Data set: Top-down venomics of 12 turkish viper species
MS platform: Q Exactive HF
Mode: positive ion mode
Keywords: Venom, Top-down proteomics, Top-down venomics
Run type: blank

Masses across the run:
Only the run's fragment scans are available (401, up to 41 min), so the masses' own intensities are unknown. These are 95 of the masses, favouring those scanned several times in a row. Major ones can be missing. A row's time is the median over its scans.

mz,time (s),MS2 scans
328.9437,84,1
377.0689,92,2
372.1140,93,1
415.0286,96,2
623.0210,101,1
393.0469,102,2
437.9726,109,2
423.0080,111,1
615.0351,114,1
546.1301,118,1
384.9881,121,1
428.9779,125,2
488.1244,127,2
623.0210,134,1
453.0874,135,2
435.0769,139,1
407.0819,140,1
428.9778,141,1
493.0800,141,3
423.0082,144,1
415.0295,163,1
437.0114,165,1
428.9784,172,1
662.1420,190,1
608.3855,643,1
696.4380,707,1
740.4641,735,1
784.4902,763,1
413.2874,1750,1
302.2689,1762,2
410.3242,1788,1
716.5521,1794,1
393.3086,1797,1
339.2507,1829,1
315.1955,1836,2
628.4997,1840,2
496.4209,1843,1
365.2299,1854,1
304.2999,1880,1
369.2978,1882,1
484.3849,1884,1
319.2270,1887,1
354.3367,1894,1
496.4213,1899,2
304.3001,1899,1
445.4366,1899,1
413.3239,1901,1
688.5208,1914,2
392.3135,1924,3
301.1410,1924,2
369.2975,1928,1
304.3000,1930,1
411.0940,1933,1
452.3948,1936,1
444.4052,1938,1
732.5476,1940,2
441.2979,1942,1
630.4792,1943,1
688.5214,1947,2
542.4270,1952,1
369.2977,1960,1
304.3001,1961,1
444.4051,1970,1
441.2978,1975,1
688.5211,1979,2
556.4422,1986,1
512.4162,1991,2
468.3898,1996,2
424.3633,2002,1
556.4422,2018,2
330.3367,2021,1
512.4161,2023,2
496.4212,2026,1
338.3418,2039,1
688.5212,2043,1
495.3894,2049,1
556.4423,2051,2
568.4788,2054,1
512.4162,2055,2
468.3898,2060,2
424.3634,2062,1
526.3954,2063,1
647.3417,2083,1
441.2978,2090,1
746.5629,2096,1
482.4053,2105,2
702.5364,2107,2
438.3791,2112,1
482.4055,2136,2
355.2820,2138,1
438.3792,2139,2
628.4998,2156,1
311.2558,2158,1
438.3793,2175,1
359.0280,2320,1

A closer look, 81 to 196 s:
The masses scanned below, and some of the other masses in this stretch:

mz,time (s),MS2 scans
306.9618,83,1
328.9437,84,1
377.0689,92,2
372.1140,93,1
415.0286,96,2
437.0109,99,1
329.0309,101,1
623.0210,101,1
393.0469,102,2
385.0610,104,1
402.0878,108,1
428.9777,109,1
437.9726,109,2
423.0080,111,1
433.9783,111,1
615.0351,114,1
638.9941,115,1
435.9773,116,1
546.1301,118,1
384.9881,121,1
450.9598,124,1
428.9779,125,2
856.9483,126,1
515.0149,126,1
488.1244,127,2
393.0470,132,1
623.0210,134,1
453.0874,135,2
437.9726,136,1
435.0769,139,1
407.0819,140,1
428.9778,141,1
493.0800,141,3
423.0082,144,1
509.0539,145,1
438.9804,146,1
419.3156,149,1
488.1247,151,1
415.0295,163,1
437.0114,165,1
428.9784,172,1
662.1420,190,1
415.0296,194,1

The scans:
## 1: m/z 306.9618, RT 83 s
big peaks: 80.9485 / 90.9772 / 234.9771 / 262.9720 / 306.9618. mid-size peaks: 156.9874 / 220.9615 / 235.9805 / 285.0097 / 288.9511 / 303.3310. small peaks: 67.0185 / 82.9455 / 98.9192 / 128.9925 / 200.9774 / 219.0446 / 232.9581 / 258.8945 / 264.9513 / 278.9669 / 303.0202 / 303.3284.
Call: Likely inorganic or metal-containing ion.

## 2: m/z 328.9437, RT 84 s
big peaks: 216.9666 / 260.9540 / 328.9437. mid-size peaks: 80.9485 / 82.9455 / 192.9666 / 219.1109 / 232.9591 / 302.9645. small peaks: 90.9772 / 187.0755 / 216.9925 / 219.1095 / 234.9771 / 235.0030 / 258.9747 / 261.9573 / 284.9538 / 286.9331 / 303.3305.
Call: Likely inorganic or metal-containing ion.

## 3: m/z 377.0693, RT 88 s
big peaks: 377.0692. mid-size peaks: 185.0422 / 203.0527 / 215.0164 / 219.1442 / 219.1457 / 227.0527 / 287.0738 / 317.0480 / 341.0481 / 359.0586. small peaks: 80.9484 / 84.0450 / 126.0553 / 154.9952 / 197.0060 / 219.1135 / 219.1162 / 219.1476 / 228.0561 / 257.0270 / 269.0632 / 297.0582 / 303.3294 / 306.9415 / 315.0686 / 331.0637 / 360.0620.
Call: Ion C12H18NaO12+, likely [M+Na]+ of C12H18O12; structure open.
Assigned peaks:
- m/z 154.9952 C4H4NaO5+
- m/z 185.0422 C6H10NaO5+
- m/z 203.0527 C6H12NaO6+
- m/z 215.0164 C6H8NaO7+
- m/z 227.0527 C8H12NaO6+
- m/z 257.0270 C8H10NaO8+
- m/z 269.0632 C10H14NaO7+
- m/z 287.0738 C10H16NaO8+ (loss of C2H2O4)
- m/z 297.0582 C11H14NaO8+ (loss of CH4O4)
- m/z 315.0686 C11H16NaO9+ (loss of CH2O3)
- m/z 317.0480 C10H14NaO10+ (loss of C2H4O2)
- m/z 331.0637 C11H16NaO10+ (loss of CH2O2)
- m/z 359.0586 C12H16NaO11+ (loss of H2O)
- m/z 377.0692 C12H18NaO12+ precursor
Structure candidates for C12H18O12 [M+Na]+, most likely first:
- O=CC(O)C(O)C(O)C(O)COC(=O)CC(O)(CC(=O)O)C(=O)O 0.25
- O=C(O)CC(O)(CC(=O)OCC1OC(O)C(O)C(O)C1O)C(=O)O (in silico) 0.07
- other 0.68

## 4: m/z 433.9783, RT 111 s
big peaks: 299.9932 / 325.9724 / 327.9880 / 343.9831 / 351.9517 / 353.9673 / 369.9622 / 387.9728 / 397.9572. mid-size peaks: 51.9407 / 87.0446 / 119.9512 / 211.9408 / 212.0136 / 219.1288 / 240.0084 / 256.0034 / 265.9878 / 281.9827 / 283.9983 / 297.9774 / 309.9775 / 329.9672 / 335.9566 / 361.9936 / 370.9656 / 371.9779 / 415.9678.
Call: Likely inorganic or metal-containing ion.

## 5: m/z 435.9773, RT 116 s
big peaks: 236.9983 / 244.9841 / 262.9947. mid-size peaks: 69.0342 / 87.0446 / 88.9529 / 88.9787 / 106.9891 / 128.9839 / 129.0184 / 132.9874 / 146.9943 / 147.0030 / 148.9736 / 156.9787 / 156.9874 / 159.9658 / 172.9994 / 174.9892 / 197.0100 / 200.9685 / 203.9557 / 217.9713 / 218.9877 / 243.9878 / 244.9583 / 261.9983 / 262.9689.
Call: Fragments with one fitting formula: 87.0446 C4H7O2+, 69.0342 C4H5O+. Formula: undetermined. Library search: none.

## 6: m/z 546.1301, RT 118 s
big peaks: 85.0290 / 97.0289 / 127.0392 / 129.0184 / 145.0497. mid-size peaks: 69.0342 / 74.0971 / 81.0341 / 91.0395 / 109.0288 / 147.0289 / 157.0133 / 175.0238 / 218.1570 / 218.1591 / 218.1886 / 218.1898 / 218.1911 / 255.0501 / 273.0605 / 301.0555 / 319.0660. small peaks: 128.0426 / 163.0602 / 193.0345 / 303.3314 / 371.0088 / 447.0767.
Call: Tentative composition C18H28NO18+.
Assigned peaks:
- m/z 69.0342 C4H5O+
- m/z 74.0971 C4H12N+
- m/z 81.0341 C5H5O+
- m/z 85.0290 C4H5O2+
- m/z 91.0395 C3H7O3+
- m/z 97.0289 C5H5O2+
- m/z 109.0288 C6H5O2+
- m/z 127.0392 C6H7O3+
- m/z 129.0184 C5H5O4+
- m/z 145.0497 C6H9O4+
- m/z 147.0289 C5H7O5+
- m/z 157.0133 C6H5O5+
- m/z 163.0602 C6H11O5+
- m/z 175.0238 C6H7O6+
- m/z 193.0345 C6H9O7+
- m/z 255.0501 C11H11O7+
- m/z 273.0605 C11H13O8+
- m/z 301.0555 C12H13O9+
- m/z 319.0660 C12H15O10+
- m/z 447.0767 C17H19O14+

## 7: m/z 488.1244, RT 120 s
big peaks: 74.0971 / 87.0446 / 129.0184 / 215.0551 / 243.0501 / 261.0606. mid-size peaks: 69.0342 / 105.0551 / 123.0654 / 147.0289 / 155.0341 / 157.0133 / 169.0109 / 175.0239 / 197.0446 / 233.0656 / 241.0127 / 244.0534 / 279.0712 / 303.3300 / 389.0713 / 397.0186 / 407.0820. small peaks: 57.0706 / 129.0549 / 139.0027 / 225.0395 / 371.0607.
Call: Ion formula C16H26NO16+; adduct and structure open. Likely class: Carboxylic acids and derivatives.
Assigned peaks:
- m/z 69.0342 C4H5O+
- m/z 87.0446 C4H7O2+
- m/z 105.0551 C4H9O3+
- m/z 123.0654 C4H11O4+
- m/z 129.0184 C5H5O4+
- m/z 147.0289 C5H7O5+
- m/z 155.0341 C7H7O4+
- m/z 157.0133 C6H5O5+
- m/z 175.0239 C6H7O6+
- m/z 197.0446 C9H9O5+
- m/z 215.0551 C9H11O6+
- m/z 225.0395 C10H9O6+
- m/z 233.0656 C9H13O7+
- m/z 243.0501 C10H11O7+
- m/z 261.0606 C10H13O8+
- m/z 279.0712 C10H15O9+
- m/z 389.0713 C15H17O12+
- m/z 407.0820 C15H19O13+

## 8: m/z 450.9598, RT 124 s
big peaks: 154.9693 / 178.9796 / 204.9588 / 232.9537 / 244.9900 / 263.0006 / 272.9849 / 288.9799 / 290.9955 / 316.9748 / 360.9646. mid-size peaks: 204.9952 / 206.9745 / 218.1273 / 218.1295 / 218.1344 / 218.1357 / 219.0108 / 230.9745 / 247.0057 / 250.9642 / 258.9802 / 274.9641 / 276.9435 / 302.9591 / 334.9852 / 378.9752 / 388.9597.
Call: Likely inorganic or metal-containing ion.

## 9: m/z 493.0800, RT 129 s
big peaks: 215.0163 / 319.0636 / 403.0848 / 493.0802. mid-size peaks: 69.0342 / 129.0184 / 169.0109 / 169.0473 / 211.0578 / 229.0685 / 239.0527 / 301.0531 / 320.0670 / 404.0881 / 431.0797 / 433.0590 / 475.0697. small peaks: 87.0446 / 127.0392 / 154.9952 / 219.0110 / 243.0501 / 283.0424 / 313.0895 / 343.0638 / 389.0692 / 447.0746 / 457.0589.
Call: Ion C16H22NaO16+, likely [M+Na]+ of C16H22O16; structure open. Likely class: Carboxylic acids and derivatives.
Assigned peaks:
- m/z 69.0342 C4H5O+
- m/z 87.0446 C4H7O2+
- m/z 127.0392 C6H7O3+
- m/z 129.0184 C5H5O4+
- m/z 154.9952 C4H4NaO5+
- m/z 169.0109 C5H6NaO5+
- m/z 169.0473 C6H10NaO4+
- m/z 211.0578 C8H12NaO5+
- m/z 215.0163 C6H8NaO7+
- m/z 219.0110 C5H8NaO8+
- m/z 229.0685 C8H14NaO6+
- m/z 239.0527 C9H12NaO6+
- m/z 243.0501 C10H11O7+
- m/z 283.0424 C10H12NaO8+
- m/z 301.0531 C10H14NaO9+
- m/z 319.0636 C10H16NaO10+
- m/z 343.0638 C12H16NaO10+
- m/z 389.0692 C13H18NaO12+
- m/z 403.0848 C14H20NaO12+ (loss of C2H2O4)
- m/z 431.0797 C15H20NaO13+ (loss of CH2O3)
- m/z 433.0590 C14H18NaO14+ (loss of C2H4O2)
- m/z 447.0746 C15H20NaO14+ (loss of CH2O2)
- m/z 475.0697 C16H20NaO15+ (loss of H2O)
- m/z 493.0802 C16H22NaO16+ precursor
Structure candidates for C16H22O16 [M+Na]+, most likely first:
- O=C(O)CC(O)(CC(=O)OCC(O)C(O)COC(=O)CC(O)(CC(=O)O)C(=O)O)C(=O)O (in silico) 0.18
- O=C(O)CC(O)(CC(=O)OCC(O)C(CO)OC(=O)CC(O)(CC(=O)O)C(=O)O)C(=O)O (in silico) 0.03
- other 0.79

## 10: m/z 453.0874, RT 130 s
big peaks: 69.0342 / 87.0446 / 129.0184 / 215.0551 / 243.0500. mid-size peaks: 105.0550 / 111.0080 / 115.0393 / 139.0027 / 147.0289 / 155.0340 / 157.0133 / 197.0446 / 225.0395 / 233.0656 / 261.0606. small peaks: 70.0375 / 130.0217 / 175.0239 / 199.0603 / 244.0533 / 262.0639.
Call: Ion C16H21O15+, likely [M+H]+ of C16H20O15; structure open.
Assigned peaks:
- m/z 69.0342 C4H5O+
- m/z 87.0446 C4H7O2+
- m/z 105.0550 C4H9O3+
- m/z 111.0080 C5H3O3+
- m/z 115.0393 C5H7O3+
- m/z 129.0184 C5H5O4+
- m/z 147.0289 C5H7O5+
- m/z 155.0340 C7H7O4+
- m/z 157.0133 C6H5O5+
- m/z 197.0446 C9H9O5+
- m/z 215.0551 C9H11O6+
- m/z 225.0395 C10H9O6+
- m/z 233.0656 C9H13O7+
- m/z 243.0500 C10H11O7+
- m/z 261.0606 C10H13O8+

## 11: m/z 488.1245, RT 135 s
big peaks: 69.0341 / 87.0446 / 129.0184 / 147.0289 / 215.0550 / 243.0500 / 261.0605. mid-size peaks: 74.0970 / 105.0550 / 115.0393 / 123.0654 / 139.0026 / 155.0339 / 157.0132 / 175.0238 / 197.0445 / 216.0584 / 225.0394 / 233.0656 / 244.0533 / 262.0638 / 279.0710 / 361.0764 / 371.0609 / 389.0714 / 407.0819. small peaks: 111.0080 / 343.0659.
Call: Ion formula C16H26NO16+; adduct and structure open. Likely class: Carboxylic acids and derivatives.
Assigned peaks:
- m/z 69.0341 C4H5O+
- m/z 87.0446 C4H7O2+
- m/z 105.0550 C4H9O3+
- m/z 111.0080 C5H3O3+
- m/z 115.0393 C5H7O3+
- m/z 123.0654 C4H11O4+
- m/z 129.0184 C5H5O4+
- m/z 147.0289 C5H7O5+
- m/z 155.0339 C7H7O4+
- m/z 157.0132 C6H5O5+
- m/z 175.0238 C6H7O6+
- m/z 197.0445 C9H9O5+
- m/z 215.0550 C9H11O6+
- m/z 225.0394 C10H9O6+
- m/z 233.0656 C9H13O7+
- m/z 243.0500 C10H11O7+
- m/z 261.0605 C10H13O8+
- m/z 279.0710 C10H15O9+
- m/z 343.0659 C14H15O10+
- m/z 361.0764 C14H17O11+
- m/z 371.0609 C15H15O11+
- m/z 389.0714 C15H17O12+
- m/z 407.0819 C15H19O13+

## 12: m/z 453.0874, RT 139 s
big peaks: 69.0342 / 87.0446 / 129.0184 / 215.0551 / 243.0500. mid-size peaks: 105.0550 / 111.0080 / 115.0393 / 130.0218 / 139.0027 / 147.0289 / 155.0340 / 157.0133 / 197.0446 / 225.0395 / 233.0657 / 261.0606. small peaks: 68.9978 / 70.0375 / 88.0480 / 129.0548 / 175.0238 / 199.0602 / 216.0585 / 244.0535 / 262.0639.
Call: Ion C16H21O15+, likely [M+H]+ of C16H20O15; structure open.
Assigned peaks:
- m/z 69.0342 C4H5O+
- m/z 87.0446 C4H7O2+
- m/z 105.0550 C4H9O3+
- m/z 111.0080 C5H3O3+
- m/z 115.0393 C5H7O3+
- m/z 129.0184 C5H5O4+
- m/z 147.0289 C5H7O5+
- m/z 155.0340 C7H7O4+
- m/z 157.0133 C6H5O5+
- m/z 197.0446 C9H9O5+
- m/z 215.0551 C9H11O6+
- m/z 225.0395 C10H9O6+
- m/z 233.0657 C9H13O7+
- m/z 243.0500 C10H11O7+
- m/z 261.0606 C10H13O8+

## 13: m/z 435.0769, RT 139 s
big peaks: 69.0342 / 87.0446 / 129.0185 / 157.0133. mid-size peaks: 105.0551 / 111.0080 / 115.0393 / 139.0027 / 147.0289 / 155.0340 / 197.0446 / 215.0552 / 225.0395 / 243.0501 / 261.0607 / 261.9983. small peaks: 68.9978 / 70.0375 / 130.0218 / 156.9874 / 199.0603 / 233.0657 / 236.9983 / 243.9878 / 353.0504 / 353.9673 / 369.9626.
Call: Comes out with scan 10, and the two masses fit one molecule, C16H20O15, as [M+H]+ there and [M+H-H2O]+ here. So this ion is probably C16H19O14+.
Assigned peaks:
- m/z 69.0342 C4H5O+
- m/z 87.0446 C4H7O2+
- m/z 105.0551 C4H9O3+
- m/z 111.0080 C5H3O3+
- m/z 115.0393 C5H7O3+
- m/z 129.0185 C5H5O4+
- m/z 147.0289 C5H7O5+
- m/z 155.0340 C7H7O4+
- m/z 157.0133 C6H5O5+
- m/z 197.0446 C9H9O5+
- m/z 215.0552 C9H11O6+
- m/z 225.0395 C10H9O6+
- m/z 243.0501 C10H11O7+
- m/z 261.0607 C10H13O8+

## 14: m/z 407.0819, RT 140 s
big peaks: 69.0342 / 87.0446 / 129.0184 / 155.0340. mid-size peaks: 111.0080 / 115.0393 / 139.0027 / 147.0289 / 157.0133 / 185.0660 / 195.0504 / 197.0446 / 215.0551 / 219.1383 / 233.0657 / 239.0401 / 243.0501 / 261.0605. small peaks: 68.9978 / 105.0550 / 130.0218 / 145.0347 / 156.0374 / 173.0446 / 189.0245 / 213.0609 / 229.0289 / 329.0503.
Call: Tentative composition C15H19O13+.
Assigned peaks:
- m/z 68.9978 C3HO2+
- m/z 69.0342 C4H5O+
- m/z 87.0446 C4H7O2+
- m/z 105.0550 C4H9O3+
- m/z 111.0080 C5H3O3+
- m/z 115.0393 C5H7O3+
- m/z 129.0184 C5H5O4+
- m/z 147.0289 C5H7O5+
- m/z 155.0340 C7H7O4+
- m/z 157.0133 C6H5O5+
- m/z 173.0446 C7H9O5+
- m/z 185.0660 C5H13O7+
- m/z 195.0504 C6H11O7+
- m/z 197.0446 C9H9O5+
- m/z 213.0609 C6H13O8+
- m/z 215.0551 C9H11O6+
- m/z 233.0657 C9H13O7+
- m/z 239.0401 C7H11O9+
- m/z 243.0501 C10H11O7+
- m/z 261.0605 C10H13O8+

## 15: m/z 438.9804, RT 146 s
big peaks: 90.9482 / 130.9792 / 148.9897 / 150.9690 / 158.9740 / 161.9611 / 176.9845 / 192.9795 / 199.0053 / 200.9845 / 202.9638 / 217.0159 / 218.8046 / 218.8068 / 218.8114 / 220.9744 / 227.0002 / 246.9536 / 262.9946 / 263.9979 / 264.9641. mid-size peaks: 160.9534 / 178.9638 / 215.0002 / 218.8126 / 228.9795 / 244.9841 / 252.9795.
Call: Likely inorganic or metal-containing ion.

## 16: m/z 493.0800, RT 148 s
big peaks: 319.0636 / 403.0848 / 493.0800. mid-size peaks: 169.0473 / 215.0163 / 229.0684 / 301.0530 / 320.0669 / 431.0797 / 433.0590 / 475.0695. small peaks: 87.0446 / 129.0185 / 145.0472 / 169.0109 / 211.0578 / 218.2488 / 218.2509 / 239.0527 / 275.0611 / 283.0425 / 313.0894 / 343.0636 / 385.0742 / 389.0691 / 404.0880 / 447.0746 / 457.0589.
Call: Ion C16H22NaO16+, likely [M+Na]+ of C16H22O16; structure open. Likely class: Carboxylic acids and derivatives.
Assigned peaks:
- m/z 169.0473 C6H10NaO4+
- m/z 211.0578 C8H12NaO5+
- m/z 215.0163 C6H8NaO7+
- m/z 229.0684 C8H14NaO6+
- m/z 239.0527 C9H12NaO6+
- m/z 283.0425 C10H12NaO8+
- m/z 301.0530 C10H14NaO9+
- m/z 319.0636 C10H16NaO10+
- m/z 343.0636 C12H16NaO10+
- m/z 389.0691 C13H18NaO12+
- m/z 403.0848 C14H20NaO12+ (loss of C2H2O4)
- m/z 431.0797 C15H20NaO13+ (loss of CH2O3)
- m/z 433.0590 C14H18NaO14+ (loss of C2H4O2)
- m/z 447.0746 C15H20NaO14+ (loss of CH2O2)
- m/z 475.0695 C16H20NaO15+ (loss of H2O)
- m/z 493.0800 C16H22NaO16+ precursor
Structure candidates for C16H22O16 [M+Na]+, most likely first:
- O=C(O)CC(O)(CC(=O)OCC(O)C(O)COC(=O)CC(O)(CC(=O)O)C(=O)O)C(=O)O (in silico) 0.18
- O=C(O)CC(O)(CC(=O)OCC(O)C(CO)OC(=O)CC(O)(CC(=O)O)C(=O)O)C(=O)O (in silico) 0.03
- other 0.79

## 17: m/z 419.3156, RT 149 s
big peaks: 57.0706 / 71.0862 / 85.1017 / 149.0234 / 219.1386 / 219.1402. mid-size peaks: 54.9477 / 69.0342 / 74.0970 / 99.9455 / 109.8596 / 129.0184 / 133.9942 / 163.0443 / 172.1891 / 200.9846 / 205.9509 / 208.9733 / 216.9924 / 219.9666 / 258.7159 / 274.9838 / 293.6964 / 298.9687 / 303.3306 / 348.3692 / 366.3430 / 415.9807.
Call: Ion C26H43O4+, likely [M+H]+ of C26H42O4; structure open.
Assigned peaks:
- m/z 57.0706 C4H9+
- m/z 69.0342 C4H5O+
- m/z 71.0862 C5H11+
- m/z 85.1017 C6H13+
- m/z 129.0184 C5H5O4+
- m/z 149.0234 C8H5O3+
- m/z 219.1386 C14H19O2+
Structure candidates for C26H42O4 [M+H]+, most likely first:
- Maxacalcitol, C=C1C(=CC=C2CCCC3(C)C2CCC3C(C)OCCC(C)(C)O)CC(O)CC1O 0.34
- Diisononyl phthalate, CC(C)CCCCCCOC(=O)c1ccccc1C(=O)OCCCCCCC(C)C 0.09
- Bis(3,5,5-trimethylhexyl) phthalate, CC(CCOC(=O)c1ccccc1C(=O)OCCC(C)CC(C)(C)C)CC(C)(C)C 0.04
- Dinonyl phthalate, CCCCCCCCCOC(=O)c1ccccc1C(=O)OCCCCCCCCC 0.04
- other 0.49

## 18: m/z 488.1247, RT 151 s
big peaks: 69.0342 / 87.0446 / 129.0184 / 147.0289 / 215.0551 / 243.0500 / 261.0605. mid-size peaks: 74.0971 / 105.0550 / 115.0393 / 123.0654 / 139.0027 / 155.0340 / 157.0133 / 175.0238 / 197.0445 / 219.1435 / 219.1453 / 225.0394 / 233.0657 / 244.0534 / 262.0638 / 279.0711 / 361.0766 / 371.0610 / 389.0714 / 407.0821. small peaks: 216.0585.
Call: Ion formula C16H26NO16+; adduct and structure open. Likely class: Carboxylic acids and derivatives.
Assigned peaks:
- m/z 69.0342 C4H5O+
- m/z 87.0446 C4H7O2+
- m/z 105.0550 C4H9O3+
- m/z 115.0393 C5H7O3+
- m/z 123.0654 C4H11O4+
- m/z 129.0184 C5H5O4+
- m/z 147.0289 C5H7O5+
- m/z 155.0340 C7H7O4+
- m/z 157.0133 C6H5O5+
- m/z 175.0238 C6H7O6+
- m/z 197.0445 C9H9O5+
- m/z 215.0551 C9H11O6+
- m/z 225.0394 C10H9O6+
- m/z 233.0657 C9H13O7+
- m/z 243.0500 C10H11O7+
- m/z 261.0605 C10H13O8+
- m/z 279.0711 C10H15O9+
- m/z 361.0766 C14H17O11+
- m/z 371.0610 C15H15O11+
- m/z 389.0714 C15H17O12+
- m/z 407.0821 C15H19O13+

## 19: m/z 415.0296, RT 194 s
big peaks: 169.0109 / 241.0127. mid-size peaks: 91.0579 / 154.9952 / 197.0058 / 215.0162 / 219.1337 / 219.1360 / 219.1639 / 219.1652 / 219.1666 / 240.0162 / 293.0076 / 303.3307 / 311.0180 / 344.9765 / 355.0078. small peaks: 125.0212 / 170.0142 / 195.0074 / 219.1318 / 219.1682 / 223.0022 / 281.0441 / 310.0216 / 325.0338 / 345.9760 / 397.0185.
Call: Formula: undetermined. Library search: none.

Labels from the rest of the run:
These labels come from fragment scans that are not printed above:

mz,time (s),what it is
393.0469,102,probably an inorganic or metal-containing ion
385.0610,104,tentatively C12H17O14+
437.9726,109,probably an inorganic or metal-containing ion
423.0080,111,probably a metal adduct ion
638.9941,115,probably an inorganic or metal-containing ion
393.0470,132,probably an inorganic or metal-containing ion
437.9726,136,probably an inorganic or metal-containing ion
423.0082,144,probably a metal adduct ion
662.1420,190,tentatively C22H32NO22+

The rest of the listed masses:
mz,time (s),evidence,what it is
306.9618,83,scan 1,probably an inorganic or metal-containing ion
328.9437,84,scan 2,probably an inorganic or metal-containing ion
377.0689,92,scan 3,probably C12H18O12 [M+Na]+
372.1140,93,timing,probably [M+NH4]+ of the molecule that gives 377.0689 (C12H18O12)
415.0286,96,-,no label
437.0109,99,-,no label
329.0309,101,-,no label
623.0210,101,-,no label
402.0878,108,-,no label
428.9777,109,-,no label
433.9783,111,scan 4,probably an inorganic or metal-containing ion
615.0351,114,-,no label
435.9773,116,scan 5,no label
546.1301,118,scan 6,tentatively C18H28NO18+
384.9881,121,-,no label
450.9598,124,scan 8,probably an inorganic or metal-containing ion
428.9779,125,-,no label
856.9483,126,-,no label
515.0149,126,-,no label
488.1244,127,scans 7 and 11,C16H26NO16+
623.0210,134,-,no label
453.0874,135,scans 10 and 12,probably C16H20O15 [M+H]+
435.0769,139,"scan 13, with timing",probably [M+H-H2O]+ of the molecule that gives 453.0874 (C16H20O15)
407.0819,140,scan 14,tentatively C15H19O13+
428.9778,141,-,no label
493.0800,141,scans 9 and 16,probably C16H22O16 [M+Na]+
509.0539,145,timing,probably [M+K]+ of the molecule that gives 493.0800 (C16H22O16)
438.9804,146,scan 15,probably an inorganic or metal-containing ion
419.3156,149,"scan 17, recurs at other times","probably C26H42O4 [M+H]+ (perhaps background, or a peak's tail)"
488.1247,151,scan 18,C16H26NO16+
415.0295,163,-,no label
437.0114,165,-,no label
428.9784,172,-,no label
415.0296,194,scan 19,no label

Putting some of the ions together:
- At 92 s, 2 masses probably come from one molecule, C12H18O12: 377.0689 [M+Na]+ and 372.1140 [M+NH4]+.
- At 135 s, 2 masses probably come from one molecule, C16H20O15: 453.0874 [M+H]+ and 435.0769 [M+H-H2O]+.
- At 141 s, 2 masses probably come from one molecule, C16H22O16: 493.0800 [M+Na]+ and 509.0539 [M+K]+.